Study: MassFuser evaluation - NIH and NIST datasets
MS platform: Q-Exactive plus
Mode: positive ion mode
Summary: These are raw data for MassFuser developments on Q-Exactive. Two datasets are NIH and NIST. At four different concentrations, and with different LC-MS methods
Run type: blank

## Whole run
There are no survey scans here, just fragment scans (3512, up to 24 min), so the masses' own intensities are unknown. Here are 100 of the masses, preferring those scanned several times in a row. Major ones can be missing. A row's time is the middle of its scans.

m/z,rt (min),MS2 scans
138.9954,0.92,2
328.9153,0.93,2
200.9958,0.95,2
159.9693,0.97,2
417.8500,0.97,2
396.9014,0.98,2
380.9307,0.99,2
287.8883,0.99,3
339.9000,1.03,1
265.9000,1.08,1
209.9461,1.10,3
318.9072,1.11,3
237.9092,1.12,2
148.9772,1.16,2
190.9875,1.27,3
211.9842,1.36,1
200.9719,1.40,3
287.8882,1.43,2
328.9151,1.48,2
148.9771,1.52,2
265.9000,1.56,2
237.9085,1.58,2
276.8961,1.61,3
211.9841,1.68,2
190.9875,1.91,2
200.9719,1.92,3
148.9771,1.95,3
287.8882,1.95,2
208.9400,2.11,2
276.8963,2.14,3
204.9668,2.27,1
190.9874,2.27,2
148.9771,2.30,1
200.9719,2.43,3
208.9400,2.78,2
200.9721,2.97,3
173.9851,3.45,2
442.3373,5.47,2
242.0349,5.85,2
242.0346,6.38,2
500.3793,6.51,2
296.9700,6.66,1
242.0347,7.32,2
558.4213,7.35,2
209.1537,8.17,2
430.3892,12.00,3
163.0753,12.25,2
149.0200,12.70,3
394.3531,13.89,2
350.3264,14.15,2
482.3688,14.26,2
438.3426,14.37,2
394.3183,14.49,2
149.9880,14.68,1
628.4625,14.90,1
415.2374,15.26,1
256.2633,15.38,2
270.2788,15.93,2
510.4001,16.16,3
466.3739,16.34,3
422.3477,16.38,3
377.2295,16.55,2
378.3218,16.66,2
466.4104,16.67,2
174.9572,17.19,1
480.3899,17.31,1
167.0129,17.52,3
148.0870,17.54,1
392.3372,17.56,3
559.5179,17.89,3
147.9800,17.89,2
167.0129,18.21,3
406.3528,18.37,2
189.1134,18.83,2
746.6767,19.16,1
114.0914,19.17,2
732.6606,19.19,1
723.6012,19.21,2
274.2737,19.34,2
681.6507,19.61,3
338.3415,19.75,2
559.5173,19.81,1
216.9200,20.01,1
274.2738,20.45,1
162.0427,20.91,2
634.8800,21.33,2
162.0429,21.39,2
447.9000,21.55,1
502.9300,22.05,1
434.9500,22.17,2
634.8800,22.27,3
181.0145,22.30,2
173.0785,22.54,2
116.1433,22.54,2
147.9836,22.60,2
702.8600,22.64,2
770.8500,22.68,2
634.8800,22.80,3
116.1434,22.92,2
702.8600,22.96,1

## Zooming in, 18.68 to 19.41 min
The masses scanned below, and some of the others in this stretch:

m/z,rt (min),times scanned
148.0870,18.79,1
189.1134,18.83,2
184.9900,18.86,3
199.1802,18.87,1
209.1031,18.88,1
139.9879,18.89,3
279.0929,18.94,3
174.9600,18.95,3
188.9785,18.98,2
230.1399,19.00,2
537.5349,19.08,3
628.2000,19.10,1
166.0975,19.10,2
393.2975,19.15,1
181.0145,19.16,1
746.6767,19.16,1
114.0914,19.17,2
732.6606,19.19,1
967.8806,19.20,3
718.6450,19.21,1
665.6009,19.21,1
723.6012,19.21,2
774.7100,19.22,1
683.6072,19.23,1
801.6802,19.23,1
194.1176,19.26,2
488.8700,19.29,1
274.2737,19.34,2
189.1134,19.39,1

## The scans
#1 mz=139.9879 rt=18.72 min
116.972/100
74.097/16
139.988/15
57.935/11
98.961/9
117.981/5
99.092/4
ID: Likely nickel adduct ion: NiC4H6N2+.

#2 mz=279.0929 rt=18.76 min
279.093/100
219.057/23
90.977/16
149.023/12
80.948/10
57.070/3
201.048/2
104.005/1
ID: Tentative composition C18H16OP+.

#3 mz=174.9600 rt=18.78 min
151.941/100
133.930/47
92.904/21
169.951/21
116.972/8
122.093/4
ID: Reads as inorganic or metal-containing ion.

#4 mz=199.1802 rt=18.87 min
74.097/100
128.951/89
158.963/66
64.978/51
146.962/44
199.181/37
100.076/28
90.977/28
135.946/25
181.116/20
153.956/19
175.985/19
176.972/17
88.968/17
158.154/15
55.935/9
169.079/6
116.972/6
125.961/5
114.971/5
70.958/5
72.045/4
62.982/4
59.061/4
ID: Reads as inorganic or metal-containing ion. A better scan would help confirm this.

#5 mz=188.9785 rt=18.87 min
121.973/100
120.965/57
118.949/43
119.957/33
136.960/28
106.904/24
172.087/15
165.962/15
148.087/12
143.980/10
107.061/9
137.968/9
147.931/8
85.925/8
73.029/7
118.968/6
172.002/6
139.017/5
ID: Reads as inorganic or metal-containing ion.

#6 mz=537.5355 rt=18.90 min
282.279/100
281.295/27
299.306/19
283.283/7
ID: Fragments: 282.279 C18H36NO+, 281.295 C18H37N2+. Tentatively N-[2-(hexadecanoylamino)ethyl]hexadecanamide, CCCCCCCCCCCCCCCC(=O)NCCNC(=O)CCCCCCCCCCCCCCC or a related isomer (C34H68N2O2, [M+H]+). Likely class: Fatty Acyls.

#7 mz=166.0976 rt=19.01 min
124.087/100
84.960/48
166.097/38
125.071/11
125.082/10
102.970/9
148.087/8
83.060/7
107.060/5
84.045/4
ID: Mass differences fit C2H2O to 124.087. Fragment formulas: 148.087 C8H10N3+, 125.071 C6H9N2O+, 124.087 C6H10N3+, 83.060 C4H7N2+. Ion C8H12N3O+, likely [M+H]+ of C8H11N3O; structure open.
Ranked candidates for C8H11N3O [M+H]+:
N-(2,4-diaminophenyl)acetamide, CC(=O)Nc1ccc(N)cc1N 0.08
CC(=O)Nc1cnc(C)nc1C (in silico) 0.05
N-(2,5-dimethylpyrimidin-4-yl)acetamide, CC(=O)Nc1nc(C)ncc1C (in silico) 0.03
none of these 0.84

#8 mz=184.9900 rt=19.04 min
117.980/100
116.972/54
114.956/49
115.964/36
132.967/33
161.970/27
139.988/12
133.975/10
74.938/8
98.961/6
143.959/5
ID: Reads as inorganic or metal-containing ion.

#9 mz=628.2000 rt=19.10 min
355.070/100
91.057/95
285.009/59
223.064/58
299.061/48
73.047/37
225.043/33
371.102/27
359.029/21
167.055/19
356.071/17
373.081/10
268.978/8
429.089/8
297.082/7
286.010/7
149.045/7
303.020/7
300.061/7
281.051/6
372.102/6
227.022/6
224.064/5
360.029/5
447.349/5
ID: Reads as siloxane background ion.

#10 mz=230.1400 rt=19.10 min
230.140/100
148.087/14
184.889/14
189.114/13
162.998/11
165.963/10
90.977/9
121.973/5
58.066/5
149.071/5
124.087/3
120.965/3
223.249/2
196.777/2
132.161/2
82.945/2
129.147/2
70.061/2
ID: Tentative composition C12H16N5+. A better scan would help confirm this.

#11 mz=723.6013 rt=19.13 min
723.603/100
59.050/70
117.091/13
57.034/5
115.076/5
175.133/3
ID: Formula candidates: C40H83O10+, score 0.22.

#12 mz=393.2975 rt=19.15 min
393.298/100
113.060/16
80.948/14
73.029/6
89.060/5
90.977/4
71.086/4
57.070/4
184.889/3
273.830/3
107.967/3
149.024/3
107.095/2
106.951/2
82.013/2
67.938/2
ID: Tentative composition C22H42NaO4+. A better scan would help confirm this.

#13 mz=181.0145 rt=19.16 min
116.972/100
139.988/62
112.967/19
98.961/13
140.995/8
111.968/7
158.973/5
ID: Reads as inorganic or metal-containing ion.

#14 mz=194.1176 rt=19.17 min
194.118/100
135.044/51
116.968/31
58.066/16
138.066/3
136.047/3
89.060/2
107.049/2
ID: Mass differences fit C3H9N to 135.044. Peaks explained: 135.044 C8H7O2+, 107.049 C7H7O+, 58.066 C3H8N+. Tentatively (4-carboxyphenyl)methyl-trimethylazanium, C[N+](C)(C)Cc1ccc(C(=O)O)cc1 (C11H16NO2, [M]+).
Ranked candidates for C11H16NO2 [M]+:
(4-carboxyphenyl)methyl-trimethylazanium, C[N+](C)(C)Cc1ccc(C(=O)O)cc1 0.54
(3-carboxyphenyl)methyl-trimethylazanium, C[N+](C)(C)Cc1cccc(C(=O)O)c1 0.06
none of these 0.40

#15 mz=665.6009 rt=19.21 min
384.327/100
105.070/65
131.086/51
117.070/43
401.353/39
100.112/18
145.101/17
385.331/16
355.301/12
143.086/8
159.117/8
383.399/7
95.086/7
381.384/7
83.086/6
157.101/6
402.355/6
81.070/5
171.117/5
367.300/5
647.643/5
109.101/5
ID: Peaks explained: 384.327 C26H42NO+, 105.070 C8H9+. Tentative composition C44H77N2O2+.
Ranked candidates for C44H76N2O2 [M+H]+:
CCCCCCCCC=CCCCCCCCC(=O)NCc1cccc(CNC(=O)CCCCCCCC=CCCCCCCCC)c1 0.16
CCCCCCCCC=CCCCCCCCC(=O)NCc1ccc(CNC(=O)CCCCCCCC=CCCCCCCCC)cc1 0.05
none of these 0.79

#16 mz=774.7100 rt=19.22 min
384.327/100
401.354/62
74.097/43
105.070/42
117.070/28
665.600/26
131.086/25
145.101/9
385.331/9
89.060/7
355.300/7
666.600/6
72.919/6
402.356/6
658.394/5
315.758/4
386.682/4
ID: No confident match or formula.

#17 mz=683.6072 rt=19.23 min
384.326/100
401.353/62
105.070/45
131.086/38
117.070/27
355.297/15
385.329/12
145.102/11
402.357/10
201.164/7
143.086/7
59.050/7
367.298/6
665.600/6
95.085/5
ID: Unknown.

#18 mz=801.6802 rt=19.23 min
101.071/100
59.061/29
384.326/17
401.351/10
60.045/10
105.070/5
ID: Not annotated.

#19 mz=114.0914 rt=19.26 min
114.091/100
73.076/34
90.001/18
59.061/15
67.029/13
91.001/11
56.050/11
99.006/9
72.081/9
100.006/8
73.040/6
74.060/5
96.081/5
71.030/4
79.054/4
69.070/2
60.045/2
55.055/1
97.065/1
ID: Mass differences fit H2O to 96.081, H2O + NH3 to 79.054, C2H2O to 72.081. Assigned ions: 74.060 C3H8NO+, 72.081 C4H10N+, 56.050 C3H6N+. Ion C6H12NO+, likely [M+H]+ of C6H11NO; structure open.

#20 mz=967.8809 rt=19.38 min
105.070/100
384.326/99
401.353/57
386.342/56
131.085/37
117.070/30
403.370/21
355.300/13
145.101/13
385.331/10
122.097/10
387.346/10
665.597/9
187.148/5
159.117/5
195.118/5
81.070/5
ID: No confident match or formula.

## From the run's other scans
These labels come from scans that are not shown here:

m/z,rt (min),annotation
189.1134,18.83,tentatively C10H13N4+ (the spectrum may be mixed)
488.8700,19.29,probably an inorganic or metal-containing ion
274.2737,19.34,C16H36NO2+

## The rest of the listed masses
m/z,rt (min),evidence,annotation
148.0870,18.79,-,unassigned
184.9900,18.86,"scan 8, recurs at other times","probably an inorganic or metal-containing ion (perhaps background, or a peak's tail)"
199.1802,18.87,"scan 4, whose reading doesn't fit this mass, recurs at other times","unassigned (perhaps background, or a peak's tail)"
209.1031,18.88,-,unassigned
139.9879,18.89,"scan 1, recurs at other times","probably a nickel adduct ion (perhaps background, or a peak's tail)"
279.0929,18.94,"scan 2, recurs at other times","tentatively C18H16OP+ (perhaps background, or a peak's tail)"
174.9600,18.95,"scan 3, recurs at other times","probably an inorganic or metal-containing ion (perhaps background, or a peak's tail)"
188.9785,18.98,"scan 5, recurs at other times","probably an inorganic or metal-containing ion (perhaps background, or a peak's tail)"
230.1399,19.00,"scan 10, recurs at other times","tentatively C12H16N5+ (perhaps background, or a peak's tail)"
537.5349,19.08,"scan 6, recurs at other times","tentatively N-[2-(hexadecanoylamino)ethyl]hexadecanamide or an isomer, C34H68N2O2 [M+H]+, usually a lab contaminant (perhaps background, or a peak's tail)"
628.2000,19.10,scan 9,probably a siloxane background ion
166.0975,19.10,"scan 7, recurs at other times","probably C8H11N3O [M+H]+ (perhaps background, or a peak's tail)"
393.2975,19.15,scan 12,tentatively C22H42NaO4+
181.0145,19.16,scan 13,probably an inorganic or metal-containing ion
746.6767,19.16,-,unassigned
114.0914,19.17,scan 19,probably C6H11NO [M+H]+
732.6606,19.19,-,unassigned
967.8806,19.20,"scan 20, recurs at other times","unassigned (perhaps background, or a peak's tail)"
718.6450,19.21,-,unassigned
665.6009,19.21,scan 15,tentatively C44H77N2O2+
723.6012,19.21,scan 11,unassigned
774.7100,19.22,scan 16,unassigned
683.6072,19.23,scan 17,unassigned
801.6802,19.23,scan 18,unassigned
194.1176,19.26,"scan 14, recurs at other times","tentatively (4-carboxyphenyl)methyl-trimethylazanium, C11H16NO2 [M]+, usually a lab contaminant (perhaps background, or a peak's tail)"
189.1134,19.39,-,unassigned